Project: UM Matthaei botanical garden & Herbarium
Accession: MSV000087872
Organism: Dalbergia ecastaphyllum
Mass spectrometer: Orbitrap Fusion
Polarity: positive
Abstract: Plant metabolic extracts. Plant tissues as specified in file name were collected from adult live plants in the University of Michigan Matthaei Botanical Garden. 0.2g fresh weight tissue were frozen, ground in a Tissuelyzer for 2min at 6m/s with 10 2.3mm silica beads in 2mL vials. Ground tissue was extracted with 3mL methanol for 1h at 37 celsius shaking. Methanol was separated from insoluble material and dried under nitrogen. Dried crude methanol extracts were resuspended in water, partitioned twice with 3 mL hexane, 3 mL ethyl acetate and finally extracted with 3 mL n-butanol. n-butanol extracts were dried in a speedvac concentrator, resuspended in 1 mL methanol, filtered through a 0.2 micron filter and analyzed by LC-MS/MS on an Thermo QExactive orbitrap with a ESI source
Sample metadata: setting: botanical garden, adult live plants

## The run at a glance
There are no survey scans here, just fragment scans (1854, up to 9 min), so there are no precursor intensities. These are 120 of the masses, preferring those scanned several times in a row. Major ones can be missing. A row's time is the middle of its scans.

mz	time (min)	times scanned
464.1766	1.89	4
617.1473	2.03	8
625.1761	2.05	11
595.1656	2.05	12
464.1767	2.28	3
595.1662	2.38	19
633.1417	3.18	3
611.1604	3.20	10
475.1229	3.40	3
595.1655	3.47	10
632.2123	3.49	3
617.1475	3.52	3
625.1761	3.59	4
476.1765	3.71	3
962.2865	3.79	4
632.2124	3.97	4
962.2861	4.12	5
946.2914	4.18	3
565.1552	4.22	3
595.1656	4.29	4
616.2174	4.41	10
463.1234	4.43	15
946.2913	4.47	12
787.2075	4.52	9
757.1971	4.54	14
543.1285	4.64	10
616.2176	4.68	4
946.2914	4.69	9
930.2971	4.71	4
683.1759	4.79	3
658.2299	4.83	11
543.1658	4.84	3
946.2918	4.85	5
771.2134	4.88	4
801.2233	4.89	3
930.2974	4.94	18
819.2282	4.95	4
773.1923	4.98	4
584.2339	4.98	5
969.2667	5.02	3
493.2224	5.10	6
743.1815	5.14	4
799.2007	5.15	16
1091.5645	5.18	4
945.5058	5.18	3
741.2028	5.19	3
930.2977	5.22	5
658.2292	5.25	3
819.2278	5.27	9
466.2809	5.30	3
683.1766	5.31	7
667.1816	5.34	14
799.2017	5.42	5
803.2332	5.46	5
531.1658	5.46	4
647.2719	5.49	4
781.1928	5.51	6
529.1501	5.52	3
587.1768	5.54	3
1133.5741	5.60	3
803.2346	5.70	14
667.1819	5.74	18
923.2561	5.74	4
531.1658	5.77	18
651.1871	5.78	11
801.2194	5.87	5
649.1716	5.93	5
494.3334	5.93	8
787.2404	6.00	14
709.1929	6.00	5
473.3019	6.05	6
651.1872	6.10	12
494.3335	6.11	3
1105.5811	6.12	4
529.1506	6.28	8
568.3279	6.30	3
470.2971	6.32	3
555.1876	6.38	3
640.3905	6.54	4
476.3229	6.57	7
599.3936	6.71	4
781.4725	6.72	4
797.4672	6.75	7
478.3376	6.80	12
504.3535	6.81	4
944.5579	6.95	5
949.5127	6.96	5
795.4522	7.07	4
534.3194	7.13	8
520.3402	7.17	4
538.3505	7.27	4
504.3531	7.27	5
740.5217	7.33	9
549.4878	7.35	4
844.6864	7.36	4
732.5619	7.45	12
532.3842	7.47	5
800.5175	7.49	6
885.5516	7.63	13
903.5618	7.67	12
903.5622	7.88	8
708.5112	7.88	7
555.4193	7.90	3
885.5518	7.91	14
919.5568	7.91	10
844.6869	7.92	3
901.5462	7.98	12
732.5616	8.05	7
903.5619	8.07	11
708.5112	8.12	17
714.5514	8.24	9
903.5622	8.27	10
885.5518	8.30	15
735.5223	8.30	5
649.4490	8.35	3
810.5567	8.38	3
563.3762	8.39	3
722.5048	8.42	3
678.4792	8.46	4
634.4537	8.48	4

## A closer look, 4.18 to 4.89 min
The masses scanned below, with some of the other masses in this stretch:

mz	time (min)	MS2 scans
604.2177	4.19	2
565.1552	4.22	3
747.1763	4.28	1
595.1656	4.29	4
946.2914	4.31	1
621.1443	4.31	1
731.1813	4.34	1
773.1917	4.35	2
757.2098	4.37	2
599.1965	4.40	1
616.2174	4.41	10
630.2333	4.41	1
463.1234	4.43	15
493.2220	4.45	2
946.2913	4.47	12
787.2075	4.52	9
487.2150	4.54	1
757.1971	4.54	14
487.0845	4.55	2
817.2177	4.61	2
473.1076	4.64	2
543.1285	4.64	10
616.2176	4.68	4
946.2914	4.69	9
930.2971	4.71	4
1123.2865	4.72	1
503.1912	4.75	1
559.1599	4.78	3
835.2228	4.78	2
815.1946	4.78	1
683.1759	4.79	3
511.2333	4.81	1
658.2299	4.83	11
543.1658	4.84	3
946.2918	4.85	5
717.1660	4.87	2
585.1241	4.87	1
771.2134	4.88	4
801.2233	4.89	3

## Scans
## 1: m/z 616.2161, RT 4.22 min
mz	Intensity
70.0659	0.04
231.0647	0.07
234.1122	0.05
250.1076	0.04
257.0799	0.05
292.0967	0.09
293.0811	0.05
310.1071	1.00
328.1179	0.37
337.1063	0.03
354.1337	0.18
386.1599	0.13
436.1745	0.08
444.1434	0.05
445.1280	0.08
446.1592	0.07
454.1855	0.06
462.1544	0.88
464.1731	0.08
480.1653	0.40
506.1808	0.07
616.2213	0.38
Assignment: Likely formula C34H33NO10 ([M+H]+, ion C34H34NO10+).
Annotated peaks:
  231.0647 C13H11O4+
  234.1122 C13H16NO3+
  250.1076 C13H16NO4+
  292.0967 C18H14NO3+
  293.0811 C18H13O4+
  310.1071 C18H16NO4+
  328.1179 C18H18NO5+
  354.1337 C20H20NO5+
  386.1599 C21H24NO6+
  436.1745 C25H26NO6+
  444.1434 C26H22NO6+
  445.1280 C26H21O7+
  446.1592 C26H24NO6+
  454.1855 C25H28NO7+
  462.1544 C26H24NO7+
  480.1653 C26H26NO8+
  506.1808 C28H28NO8+
  616.2213 C34H34NO10+ precursor

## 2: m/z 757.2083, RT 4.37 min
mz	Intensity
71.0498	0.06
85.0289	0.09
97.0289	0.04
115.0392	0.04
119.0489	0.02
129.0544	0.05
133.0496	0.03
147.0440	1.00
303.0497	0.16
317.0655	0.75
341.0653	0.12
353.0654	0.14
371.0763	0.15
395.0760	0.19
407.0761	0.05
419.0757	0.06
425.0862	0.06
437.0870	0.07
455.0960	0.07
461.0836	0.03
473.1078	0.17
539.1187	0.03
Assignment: Tentative formulas, best first: C35H37N2O17+ 0.16.

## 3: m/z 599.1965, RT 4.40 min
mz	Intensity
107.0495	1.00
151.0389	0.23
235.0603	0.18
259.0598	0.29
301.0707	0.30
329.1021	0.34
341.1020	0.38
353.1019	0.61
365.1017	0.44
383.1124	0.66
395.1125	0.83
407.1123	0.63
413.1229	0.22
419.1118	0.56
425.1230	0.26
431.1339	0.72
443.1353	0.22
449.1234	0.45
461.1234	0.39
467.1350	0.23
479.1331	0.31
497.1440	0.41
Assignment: [M+H]+ of C27H34O15; best candidate, uncertain: Phloretin + C-Hex, C-Hex, O=C(CCc1ccc(O)cc1)c1c(O)c(C2OC(CO)C(O)C(O)C2O)c(O)c(C2OC(CO)C(O)C(O)C2O)c1O. Likely class: Linear 1,3-diarylpropanoids.
Annotated peaks:
  107.0495 C7H7O+
  151.0389 C8H7O3+
  235.0603 C12H11O5+
  259.0598 C14H11O5+
  301.0707 C16H13O6+
  329.1021 C18H17O6+
  341.1020 C19H17O6+
  419.1118 C24H19O7+
  431.1339 C22H23O9+
  449.1234 C25H21O8+
  467.1350 C25H23O9+
  479.1331 C26H23O9+
  497.1440 C26H25O10+
Chance of each structure for C27H34O15 [M+H]+:
  Phloretin + C-Hex, C-Hex, O=C(CCc1ccc(O)cc1)c1c(O)c(C2OC(CO)C(O)C(O)C2O)c(O)c(C2OC(CO)C(O)C(O)C2O)c1O: 52%
  O=C(CCc1cc(C2OC(CO)C(O)C(O)C2O)c(O)c(C2OC(CO)C(O)C(O)C2O)c1)c1c(O)cc(O)cc1O: 3%
  none of these: 45%

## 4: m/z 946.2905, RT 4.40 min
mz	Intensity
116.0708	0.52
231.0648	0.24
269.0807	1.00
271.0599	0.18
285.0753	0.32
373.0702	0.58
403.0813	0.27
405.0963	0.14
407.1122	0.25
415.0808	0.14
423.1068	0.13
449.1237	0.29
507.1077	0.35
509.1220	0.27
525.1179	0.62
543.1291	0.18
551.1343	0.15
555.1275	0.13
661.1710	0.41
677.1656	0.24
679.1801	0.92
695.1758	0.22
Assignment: Fragments with one fitting formula: 116.0708 C5H10NO2+.

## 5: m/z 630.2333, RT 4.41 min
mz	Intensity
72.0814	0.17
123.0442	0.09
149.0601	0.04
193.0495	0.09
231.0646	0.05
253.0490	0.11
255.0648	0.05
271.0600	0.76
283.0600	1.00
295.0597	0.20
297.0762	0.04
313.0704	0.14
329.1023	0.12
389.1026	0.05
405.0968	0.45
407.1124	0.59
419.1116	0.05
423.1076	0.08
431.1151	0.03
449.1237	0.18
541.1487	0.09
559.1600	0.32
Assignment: Ion formula probably C35H36NO10+.
Annotated peaks:
  72.0814 C4H10N+
  123.0442 C7H7O2+
  193.0495 C10H9O4+
  231.0646 C13H11O4+
  253.0490 C15H9O4+
  255.0648 C15H11O4+
  271.0600 C15H11O5+
  283.0600 C16H11O5+
  295.0597 C17H11O5+
  313.0704 C17H13O6+
  329.1023 C18H17O6+
  389.1026 C23H17O6+
  405.0968 C23H17O7+
  407.1124 C23H19O7+
  419.1116 C24H19O7+
  423.1076 C23H19O8+
  449.1237 C25H21O8+
  541.1487 C31H25O9+
  559.1600 C31H27O10+

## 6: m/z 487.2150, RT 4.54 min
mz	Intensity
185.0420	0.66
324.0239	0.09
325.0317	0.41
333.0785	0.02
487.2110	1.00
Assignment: Ion formula probably C21H36NaO11+. A better scan would help confirm this.
Annotated peaks:
  185.0420 C6H10NaO5+
  487.2110 C21H36NaO11+ precursor
Chance of each structure for C21H36O11 [M+Na]+:
  C=CC(C)(CCC=C(C)CO)OC1OC(COC2OCC(O)C(O)C2O)C(O)C(O)C1O: 11%
  C=CC(C)(CCC=C(C)CO)OC1OC(COC2OCC(O)(CO)C2O)C(O)C(O)C1O: 3%
  none of these: 86%

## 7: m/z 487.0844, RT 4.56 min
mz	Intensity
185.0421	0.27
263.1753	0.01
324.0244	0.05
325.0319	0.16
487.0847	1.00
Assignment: [M+Na]+ of C21H20O12; a weak lead is Hyperoside, O=c1c(OC2OC(CO)C(O)C(O)C2O)c(-c2ccc(O)c(O)c2)oc2cc(O)cc(O)c12 or something close to it. Likely class: Flavonoids.
Annotated peaks:
  185.0421 C6H10NaO5+
  324.0244 C15H9NaO7+•
  325.0319 C15H10NaO7+
  487.0847 C21H20NaO12+ precursor

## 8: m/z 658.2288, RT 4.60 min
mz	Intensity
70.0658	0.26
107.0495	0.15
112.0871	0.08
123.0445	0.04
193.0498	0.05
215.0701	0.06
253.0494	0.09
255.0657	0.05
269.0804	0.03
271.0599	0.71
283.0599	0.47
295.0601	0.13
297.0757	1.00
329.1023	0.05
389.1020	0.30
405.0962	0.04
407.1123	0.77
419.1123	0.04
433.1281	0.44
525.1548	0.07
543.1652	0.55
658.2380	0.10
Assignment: Tentative formulas, best first: C36H36NO11+ 0.51. Assuming C36H36NO11+: assigned ions: 543.1652 C31H27O9+, 525.1548 C31H25O8+, 433.1281 C25H21O7+, 407.1123 C23H19O7+, 405.0962 C23H17O7+, 389.1020 C23H17O6+, 329.1023 C18H17O6+, 297.0757 C17H13O5+, 295.0601 C17H11O5+, 283.0599 C16H11O5+, 271.0599 C15H11O5+, 255.0657 C15H11O4+, 253.0494 C15H9O4+, 215.0701 C13H11O3+, 193.0498 C10H9O4+, 123.0445 C7H7O2+, 107.0495 C7H7O+, 70.0658 C4H8N+.

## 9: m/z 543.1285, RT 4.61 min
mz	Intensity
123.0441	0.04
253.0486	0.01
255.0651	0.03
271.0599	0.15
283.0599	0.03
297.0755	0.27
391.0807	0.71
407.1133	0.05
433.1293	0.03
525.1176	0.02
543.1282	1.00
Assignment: Ion formula C30H23O10+; adduct and structure open.
Annotated peaks:
  123.0441 C7H7O2+
  255.0651 C15H11O4+
  271.0599 C15H11O5+
  297.0755 C17H13O5+
  391.0807 C22H15O7+
  407.1133 C23H19O7+
  543.1282 C30H23O10+ precursor

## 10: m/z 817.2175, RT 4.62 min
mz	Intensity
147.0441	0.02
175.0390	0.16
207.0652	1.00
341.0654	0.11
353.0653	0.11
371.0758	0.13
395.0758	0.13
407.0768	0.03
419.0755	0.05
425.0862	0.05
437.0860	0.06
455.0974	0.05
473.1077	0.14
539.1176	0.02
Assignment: [M+H]+ of C38H40O20; a weak lead is COc1cc(C=CC(=O)OC2C(c3c(O)c(C4OC(CO)C(O)C(O)C4O)c4oc(-c5ccc(O)c(O)c5)cc(=O)c4c3O)OC(CO)C(O)C2O)cc(OC)c1O or something close to it. Likely class: Flavonoids.
Annotated peaks:
  175.0390 C10H7O3+
  207.0652 C11H11O4+
  341.0654 C18H13O7+
  353.0653 C19H13O7+
  371.0758 C19H15O8+
  395.0758 C21H15O8+
  419.0755 C23H15O8+
  425.0862 C22H17O9+
  437.0860 C23H17O9+
  455.0974 C23H19O10+
  473.1077 C23H21O11+
Chance of each structure for C38H40O20 [M+H]+:
  COc1cc(C=CC(=O)OC2C(c3c(O)c(C4OC(CO)C(O)C(O)C4O)c4oc(-c5ccc(O)c(O)c5)cc(=O)c4c3O)OC(CO)C(O)C2O)cc(OC)c1O: 35%
  COc1cc(C=CC(=O)OC2C(c3c(O)c(C4OC(CO)C(O)C(O)C4O)c(O)c4c(=O)cc(-c5ccc(O)c(O)c5)oc34)OC(CO)C(O)C2O)cc(OC)c1O: 23%
  none of these: 42%

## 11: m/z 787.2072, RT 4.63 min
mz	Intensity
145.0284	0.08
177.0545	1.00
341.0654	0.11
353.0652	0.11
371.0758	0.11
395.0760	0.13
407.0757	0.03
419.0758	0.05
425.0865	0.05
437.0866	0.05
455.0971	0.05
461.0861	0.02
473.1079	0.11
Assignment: Likely formula C37H38O19 ([M+H]+, ion C37H39O19+). Likely class: Flavonoids.
Annotated peaks:
  145.0284 C9H5O2+
  177.0545 C10H9O3+
  341.0654 C18H13O7+
  353.0652 C19H13O7+
  371.0758 C19H15O8+
  395.0760 C21H15O8+
  419.0758 C23H15O8+
  425.0865 C22H17O9+
  437.0866 C23H17O9+
  455.0971 C23H19O10+
  473.1079 C23H21O11+
Chance of each structure for C37H38O19 [M+H]+:
  COc1cc(C=CC(=O)OC2C(c3c(O)c(C4OC(CO)C(O)C(O)C4O)c(O)c4c(=O)cc(-c5ccc(O)c(O)c5)oc34)OC(CO)C(O)C2O)ccc1O: 12%
  COc1cc(C=CC(=O)OCC2OC(c3c(O)c(C4OC(CO)C(O)C(O)C4O)c4oc(-c5ccc(O)c(O)c5)cc(=O)c4c3O)C(O)C(O)C2O)ccc1O (in silico): 4%
  COc1cc(C=CC(=O)OC2C(c3c(O)c(C4OC(CO)C(O)C(O)C4O)c4oc(-c5ccc(O)c(O)c5)cc(=O)c4c3O)OC(CO)C(O)C2O)ccc1O: 3%
  none of these: 81%

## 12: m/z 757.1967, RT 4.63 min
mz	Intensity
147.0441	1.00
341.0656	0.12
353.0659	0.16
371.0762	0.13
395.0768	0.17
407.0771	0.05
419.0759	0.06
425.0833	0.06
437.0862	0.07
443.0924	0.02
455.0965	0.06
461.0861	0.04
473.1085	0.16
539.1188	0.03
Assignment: Likely formula C36H36O18 ([M+H]+, ion C36H37O18+).
Annotated peaks:
  147.0441 C9H7O2+
  341.0656 C18H13O7+
  353.0659 C19H13O7+
  371.0762 C19H15O8+
  395.0768 C21H15O8+
  407.0771 C22H15O8+
  419.0759 C23H15O8+
  437.0862 C23H17O9+
  455.0965 C23H19O10+
  461.0861 C25H17O9+
  473.1085 C23H21O11+
Chance of each structure for C36H36O18 [M+H]+:
  O=C(C=Cc1ccc(O)cc1)OCC1OC(c2c(O)c(C3OC(CO)C(O)C(O)C3O)c(O)c3c(=O)cc(-c4ccc(O)c(O)c4)oc23)C(O)C(O)C1O (in silico): 4%
  O=C(C=Cc1ccc(O)cc1)OCC1OC(c2c(O)c(C3OC(CO)C(O)C(O)C3O)c3oc(-c4ccc(O)c(O)c4)cc(=O)c3c2O)C(O)C(O)C1O (in silico): 4%
  O=C(C=Cc1ccc(O)cc1)OC1C(CO)OC(c2c(O)c(C3OC(CO)C(O)C(O)C3O)c(O)c3c(=O)cc(-c4ccc(O)c(O)c4)oc23)C(O)C1O (in silico): 4%
  none of these: 88%

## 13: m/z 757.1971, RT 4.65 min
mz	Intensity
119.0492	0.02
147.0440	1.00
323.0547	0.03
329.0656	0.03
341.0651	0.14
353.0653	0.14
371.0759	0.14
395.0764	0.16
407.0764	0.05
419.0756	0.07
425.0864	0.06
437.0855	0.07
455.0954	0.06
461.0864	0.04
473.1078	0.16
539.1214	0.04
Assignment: Likely formula C36H36O18 ([M+H]+, ion C36H37O18+).
Annotated peaks:
  147.0440 C9H7O2+
  341.0651 C18H13O7+
  353.0653 C19H13O7+
  371.0759 C19H15O8+
  395.0764 C21H15O8+
  407.0764 C22H15O8+
  419.0756 C23H15O8+
  425.0864 C22H17O9+
  461.0864 C25H17O9+
  473.1078 C23H21O11+
Chance of each structure for C36H36O18 [M+H]+:
  O=C(C=Cc1ccc(O)cc1)OCC1OC(c2c(O)c(C3OC(CO)C(O)C(O)C3O)c(O)c3c(=O)cc(-c4ccc(O)c(O)c4)oc23)C(O)C(O)C1O (in silico): 4%
  O=C(C=Cc1ccc(O)cc1)OCC1OC(c2c(O)c(C3OC(CO)C(O)C(O)C3O)c3oc(-c4ccc(O)c(O)c4)cc(=O)c3c2O)C(O)C(O)C1O (in silico): 4%
  O=C(C=Cc1ccc(O)cc1)OC1C(CO)OC(c2c(O)c(C3OC(CO)C(O)C(O)C3O)c(O)c3c(=O)cc(-c4ccc(O)c(O)c4)oc23)C(O)C1O (in silico): 4%
  none of these: 88%

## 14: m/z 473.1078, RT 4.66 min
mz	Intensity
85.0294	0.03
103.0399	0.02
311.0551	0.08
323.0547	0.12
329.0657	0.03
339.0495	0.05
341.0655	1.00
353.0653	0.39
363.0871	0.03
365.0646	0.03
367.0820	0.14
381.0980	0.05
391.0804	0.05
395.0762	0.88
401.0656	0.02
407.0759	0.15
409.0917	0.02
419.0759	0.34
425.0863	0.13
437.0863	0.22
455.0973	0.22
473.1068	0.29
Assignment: Ion formula C23H21O11+; adduct and structure open.
Annotated peaks:
  311.0551 C17H11O6+
  323.0547 C18H11O6+
  339.0495 C18H11O7+
  341.0655 C18H13O7+
  353.0653 C19H13O7+
  367.0820 C20H15O7+
  381.0980 C21H17O7+
  391.0804 C22H15O7+
  395.0762 C21H15O8+
  407.0759 C22H15O8+
  419.0759 C23H15O8+
  425.0863 C22H17O9+
  437.0863 C23H17O9+
  455.0973 C23H19O10+
  473.1068 C23H21O11+ precursor

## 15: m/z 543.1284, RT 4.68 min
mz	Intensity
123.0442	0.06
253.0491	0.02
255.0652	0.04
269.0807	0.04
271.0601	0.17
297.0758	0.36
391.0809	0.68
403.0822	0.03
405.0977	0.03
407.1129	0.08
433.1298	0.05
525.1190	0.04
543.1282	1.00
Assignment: Ion formula C30H23O10+; adduct and structure open.
Annotated peaks:
  123.0442 C7H7O2+
  255.0652 C15H11O4+
  269.0807 C16H13O4+
  271.0601 C15H11O5+
  297.0758 C17H13O5+
  391.0809 C22H15O7+
  403.0822 C23H15O7+
  405.0977 C23H17O7+
  407.1129 C23H19O7+
  525.1190 C30H21O9+
  543.1282 C30H23O10+ precursor

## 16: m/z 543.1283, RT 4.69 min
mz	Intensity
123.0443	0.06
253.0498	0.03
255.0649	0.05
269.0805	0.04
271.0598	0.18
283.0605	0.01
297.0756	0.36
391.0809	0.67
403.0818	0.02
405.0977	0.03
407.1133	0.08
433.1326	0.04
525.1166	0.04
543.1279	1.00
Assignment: Ion formula C30H23O10+; adduct and structure open.
Annotated peaks:
  123.0443 C7H7O2+
  255.0649 C15H11O4+
  269.0805 C16H13O4+
  271.0598 C15H11O5+
  297.0756 C17H13O5+
  391.0809 C22H15O7+
  407.1133 C23H19O7+
  543.1279 C30H23O10+ precursor

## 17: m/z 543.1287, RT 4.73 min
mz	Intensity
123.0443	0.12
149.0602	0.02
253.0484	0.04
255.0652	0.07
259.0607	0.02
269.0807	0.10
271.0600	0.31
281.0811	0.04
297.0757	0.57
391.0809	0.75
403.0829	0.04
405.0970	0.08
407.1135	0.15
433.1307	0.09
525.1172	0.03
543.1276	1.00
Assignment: Ion formula C30H23O10+; adduct and structure open.
Annotated peaks:
  123.0443 C7H7O2+
  255.0652 C15H11O4+
  269.0807 C16H13O4+
  271.0600 C15H11O5+
  281.0811 C17H13O4+
  297.0757 C17H13O5+
  391.0809 C22H15O7+
  405.0970 C23H17O7+
  407.1135 C23H19O7+
  525.1172 C30H21O9+
  543.1276 C30H23O10+ precursor

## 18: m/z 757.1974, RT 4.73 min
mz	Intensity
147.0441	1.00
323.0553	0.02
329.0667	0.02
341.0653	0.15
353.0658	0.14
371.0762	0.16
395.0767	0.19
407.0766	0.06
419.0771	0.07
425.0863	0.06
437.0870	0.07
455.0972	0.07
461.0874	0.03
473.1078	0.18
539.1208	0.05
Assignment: Likely formula C36H36O18 ([M+H]+, ion C36H37O18+).
Annotated peaks:
  147.0441 C9H7O2+
  341.0653 C18H13O7+
  353.0658 C19H13O7+
  371.0762 C19H15O8+
  395.0767 C21H15O8+
  407.0766 C22H15O8+
  419.0771 C23H15O8+
  425.0863 C22H17O9+
  437.0870 C23H17O9+
  455.0972 C23H19O10+
  473.1078 C23H21O11+
Chance of each structure for C36H36O18 [M+H]+:
  O=C(C=Cc1ccc(O)cc1)OCC1OC(c2c(O)c(C3OC(CO)C(O)C(O)C3O)c(O)c3c(=O)cc(-c4ccc(O)c(O)c4)oc23)C(O)C(O)C1O (in silico): 4%
  O=C(C=Cc1ccc(O)cc1)OCC1OC(c2c(O)c(C3OC(CO)C(O)C(O)C3O)c3oc(-c4ccc(O)c(O)c4)cc(=O)c3c2O)C(O)C(O)C1O (in silico): 4%
  O=C(C=Cc1ccc(O)cc1)OC1C(CO)OC(c2c(O)c(C3OC(CO)C(O)C(O)C3O)c(O)c3c(=O)cc(-c4ccc(O)c(O)c4)oc23)C(O)C1O (in silico): 4%
  none of these: 88%

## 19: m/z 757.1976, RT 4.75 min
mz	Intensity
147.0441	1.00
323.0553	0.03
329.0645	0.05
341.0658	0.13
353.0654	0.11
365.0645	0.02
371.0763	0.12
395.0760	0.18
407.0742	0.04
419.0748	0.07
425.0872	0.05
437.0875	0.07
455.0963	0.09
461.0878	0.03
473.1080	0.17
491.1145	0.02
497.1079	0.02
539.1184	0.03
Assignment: Likely formula C36H36O18 ([M+H]+, ion C36H37O18+).
Annotated peaks:
  147.0441 C9H7O2+
  341.0658 C18H13O7+
  353.0654 C19H13O7+
  371.0763 C19H15O8+
  395.0760 C21H15O8+
  425.0872 C22H17O9+
  437.0875 C23H17O9+
  455.0963 C23H19O10+
  473.1080 C23H21O11+
Chance of each structure for C36H36O18 [M+H]+:
  O=C(C=Cc1ccc(O)cc1)OCC1OC(c2c(O)c(C3OC(CO)C(O)C(O)C3O)c(O)c3c(=O)cc(-c4ccc(O)c(O)c4)oc23)C(O)C(O)C1O (in silico): 4%
  O=C(C=Cc1ccc(O)cc1)OCC1OC(c2c(O)c(C3OC(CO)C(O)C(O)C3O)c3oc(-c4ccc(O)c(O)c4)cc(=O)c3c2O)C(O)C(O)C1O (in silico): 4%
  O=C(C=Cc1ccc(O)cc1)OC1C(CO)OC(c2c(O)c(C3OC(CO)C(O)C(O)C3O)c(O)c3c(=O)cc(-c4ccc(O)c(O)c4)oc23)C(O)C1O (in silico): 4%
  none of these: 88%

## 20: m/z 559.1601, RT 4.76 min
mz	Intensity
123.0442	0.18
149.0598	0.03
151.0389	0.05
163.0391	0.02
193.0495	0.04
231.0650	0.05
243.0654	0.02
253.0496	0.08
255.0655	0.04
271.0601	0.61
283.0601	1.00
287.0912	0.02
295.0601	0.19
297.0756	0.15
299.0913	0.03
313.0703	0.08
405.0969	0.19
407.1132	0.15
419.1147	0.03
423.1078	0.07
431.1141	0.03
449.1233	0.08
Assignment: Ion formula C31H27O10+; adduct and structure open.
Annotated peaks:
  123.0442 C7H7O2+
  151.0389 C8H7O3+
  193.0495 C10H9O4+
  231.0650 C13H11O4+
  253.0496 C15H9O4+
  255.0655 C15H11O4+
  271.0601 C15H11O5+
  283.0601 C16H11O5+
  295.0601 C17H11O5+
  297.0756 C17H13O5+
  313.0703 C17H13O6+
  405.0969 C23H17O7+
  407.1132 C23H19O7+
  423.1078 C23H19O8+
  449.1233 C25H21O8+

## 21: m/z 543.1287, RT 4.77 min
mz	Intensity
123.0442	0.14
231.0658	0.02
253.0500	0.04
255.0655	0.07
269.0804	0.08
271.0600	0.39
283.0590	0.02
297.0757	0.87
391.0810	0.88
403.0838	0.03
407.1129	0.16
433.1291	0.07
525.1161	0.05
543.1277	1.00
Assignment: Ion formula C30H23O10+; adduct and structure open.
Annotated peaks:
  123.0442 C7H7O2+
  253.0500 C15H9O4+
  255.0655 C15H11O4+
  269.0804 C16H13O4+
  271.0600 C15H11O5+
  297.0757 C17H13O5+
  391.0810 C22H15O7+
  407.1129 C23H19O7+
  543.1277 C30H23O10+ precursor

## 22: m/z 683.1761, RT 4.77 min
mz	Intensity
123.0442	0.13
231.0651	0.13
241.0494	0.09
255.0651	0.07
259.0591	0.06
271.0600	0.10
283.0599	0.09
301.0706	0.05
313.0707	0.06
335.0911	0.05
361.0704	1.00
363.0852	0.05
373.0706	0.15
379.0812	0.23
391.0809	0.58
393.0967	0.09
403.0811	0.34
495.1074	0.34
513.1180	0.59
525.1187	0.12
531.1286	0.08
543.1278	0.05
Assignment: Likely formula C37H30O13 ([M+H]+, ion C37H31O13+). Likely class: Flavonoids.
Annotated peaks:
  123.0442 C7H7O2+
  231.0651 C13H11O4+
  241.0494 C14H9O4+
  255.0651 C15H11O4+
  271.0600 C15H11O5+
  283.0599 C16H11O5+
  301.0706 C16H13O6+
  313.0707 C17H13O6+
  335.0911 C20H15O5+
  361.0704 C21H13O6+
  373.0706 C22H13O6+
  379.0812 C21H15O7+
  391.0809 C22H15O7+
  393.0967 C22H17O7+
  403.0811 C23H15O7+
  495.1074 C29H19O8+
  513.1180 C29H21O9+
  525.1187 C30H21O9+
  531.1286 C29H23O10+
  543.1278 C30H23O10+

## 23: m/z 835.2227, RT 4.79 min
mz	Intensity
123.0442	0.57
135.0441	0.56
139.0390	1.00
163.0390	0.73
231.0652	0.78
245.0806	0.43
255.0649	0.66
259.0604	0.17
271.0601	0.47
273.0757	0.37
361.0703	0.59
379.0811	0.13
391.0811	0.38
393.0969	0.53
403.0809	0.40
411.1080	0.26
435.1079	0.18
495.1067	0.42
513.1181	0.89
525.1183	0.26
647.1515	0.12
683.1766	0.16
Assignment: Likely formula C45H38O16 ([M+H]+, ion C45H39O16+). Likely class: Flavonoids.
Annotated peaks:
  123.0442 C7H7O2+
  135.0441 C8H7O2+
  139.0390 C7H7O3+
  163.0390 C9H7O3+
  231.0652 C13H11O4+
  245.0806 C14H13O4+
  255.0649 C15H11O4+
  259.0604 C14H11O5+
  271.0601 C15H11O5+
  273.0757 C15H13O5+
  361.0703 C21H13O6+
  379.0811 C21H15O7+
  391.0811 C22H15O7+
  393.0969 C22H17O7+
  403.0809 C23H15O7+
  411.1080 C22H19O8+
  435.1079 C24H19O8+
  495.1067 C29H19O8+
  513.1181 C29H21O9+
  525.1183 C30H21O9+
  683.1766 C37H31O13+
Chance of each structure for C45H38O16 [M+H]+:
  Fisetinidol-(4beta->8)-catechin-(6->4beta)-ent-fisetinidol, Oc1ccc2c(c1)OC(c1ccc(O)c(O)c1)C(O)C2c1c(O)c2c(c(C3c4ccc(O)cc4OC(c4ccc(O)c(O)c4)C3O)c1O)OC(c1ccc(O)c(O)c1)C(O)C2: 7%
  Oc1ccc(C2c3c(O)c(C4c5ccc(O)cc5OC(c5ccc(O)c(O)c5)C4O)c4c(c3OC(c3ccc(O)c(O)c3)C2O)CC(O)C(c2ccc(O)c(O)c2)O4)c(O)c1: 4%
  none of these: 89%

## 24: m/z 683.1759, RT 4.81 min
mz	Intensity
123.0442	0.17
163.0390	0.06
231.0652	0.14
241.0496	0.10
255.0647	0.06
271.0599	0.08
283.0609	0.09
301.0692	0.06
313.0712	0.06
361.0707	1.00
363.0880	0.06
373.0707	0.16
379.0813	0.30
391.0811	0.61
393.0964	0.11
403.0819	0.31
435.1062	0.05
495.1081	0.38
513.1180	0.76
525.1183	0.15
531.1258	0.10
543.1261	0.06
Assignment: Likely formula C37H30O13 ([M+H]+, ion C37H31O13+). Likely class: Flavonoids.
Annotated peaks:
  123.0442 C7H7O2+
  163.0390 C9H7O3+
  231.0652 C13H11O4+
  241.0496 C14H9O4+
  255.0647 C15H11O4+
  271.0599 C15H11O5+
  283.0609 C16H11O5+
  313.0712 C17H13O6+
  361.0707 C21H13O6+
  373.0707 C22H13O6+
  379.0813 C21H15O7+
  391.0811 C22H15O7+
  393.0964 C22H17O7+
  403.0819 C23H15O7+
  495.1081 C29H19O8+
  513.1180 C29H21O9+
  525.1183 C30H21O9+

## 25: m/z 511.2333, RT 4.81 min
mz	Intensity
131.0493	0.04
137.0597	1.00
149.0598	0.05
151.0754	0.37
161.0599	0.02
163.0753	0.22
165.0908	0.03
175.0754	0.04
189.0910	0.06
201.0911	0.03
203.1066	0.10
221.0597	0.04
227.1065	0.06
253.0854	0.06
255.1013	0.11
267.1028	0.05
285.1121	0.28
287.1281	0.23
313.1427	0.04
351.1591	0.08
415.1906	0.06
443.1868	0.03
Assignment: Ion formula probably C29H35O8+.
Annotated peaks:
  137.0597 C8H9O2+
  149.0598 C9H9O2+
  151.0754 C9H11O2+
  163.0753 C10H11O2+
  189.0910 C12H13O2+
  203.1066 C13H15O2+
  227.1065 C15H15O2+
  253.0854 C16H13O3+
  255.1013 C16H15O3+
  285.1121 C17H17O4+
  287.1281 C17H19O4+
  351.1591 C22H23O4+
  415.1906 C27H27O4+

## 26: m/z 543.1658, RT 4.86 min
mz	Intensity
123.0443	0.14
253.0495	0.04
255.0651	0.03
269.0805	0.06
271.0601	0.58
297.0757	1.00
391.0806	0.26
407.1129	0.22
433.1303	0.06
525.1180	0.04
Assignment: Fragments with one fitting formula: 123.0443 C7H7O2+. Tentative formulas, best first: C31H27O9+ 0.38.

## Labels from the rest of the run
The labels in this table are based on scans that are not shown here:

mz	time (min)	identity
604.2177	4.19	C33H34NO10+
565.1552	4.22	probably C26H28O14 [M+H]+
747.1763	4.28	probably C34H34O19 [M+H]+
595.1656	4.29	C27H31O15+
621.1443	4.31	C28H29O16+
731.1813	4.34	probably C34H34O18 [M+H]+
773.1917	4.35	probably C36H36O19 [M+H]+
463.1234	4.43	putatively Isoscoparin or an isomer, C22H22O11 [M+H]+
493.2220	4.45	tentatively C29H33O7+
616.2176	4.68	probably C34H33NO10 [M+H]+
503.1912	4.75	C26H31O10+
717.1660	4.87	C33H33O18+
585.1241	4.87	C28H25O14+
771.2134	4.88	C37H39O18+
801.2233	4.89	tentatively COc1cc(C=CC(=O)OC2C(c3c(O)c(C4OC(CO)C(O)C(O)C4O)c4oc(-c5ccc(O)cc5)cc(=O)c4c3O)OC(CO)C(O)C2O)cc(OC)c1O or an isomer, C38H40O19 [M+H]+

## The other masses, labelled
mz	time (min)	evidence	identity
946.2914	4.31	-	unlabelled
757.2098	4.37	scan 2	unlabelled
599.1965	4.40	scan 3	tentatively Phloretin + C-Hex, C-Hex, C27H34O15 [M+H]+
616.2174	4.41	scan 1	probably C34H33NO10 [M+H]+
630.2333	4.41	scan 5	tentatively C35H36NO10+
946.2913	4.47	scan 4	unlabelled
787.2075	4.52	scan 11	probably C37H38O19 [M+H]+
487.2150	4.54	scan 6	tentatively C21H36NaO11+
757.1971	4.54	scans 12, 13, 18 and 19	probably C36H36O18 [M+H]+
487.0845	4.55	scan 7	tentatively Hyperoside or an isomer, C21H20O12 [M+Na]+
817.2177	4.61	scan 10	tentatively COc1cc(C=CC(=O)OC2C(c3c(O)c(C4OC(CO)C(O)C(O)C4O)c4oc(-c5ccc(O)c(O)c5)cc(=O)c4c3O)OC(CO)C(O)C2O)cc(OC)c1O or an isomer, C38H40O20 [M+H]+
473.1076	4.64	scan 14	C23H21O11+
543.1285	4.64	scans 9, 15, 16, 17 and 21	C30H23O10+
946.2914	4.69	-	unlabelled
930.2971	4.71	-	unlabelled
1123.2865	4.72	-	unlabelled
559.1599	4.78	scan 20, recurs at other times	C31H27O10+ (perhaps background, or a peak's tail)
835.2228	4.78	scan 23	probably C45H38O16 [M+H]+
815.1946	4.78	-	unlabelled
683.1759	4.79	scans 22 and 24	probably C37H30O13 [M+H]+
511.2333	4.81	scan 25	tentatively C29H35O8+
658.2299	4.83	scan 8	unlabelled
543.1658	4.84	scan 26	unlabelled
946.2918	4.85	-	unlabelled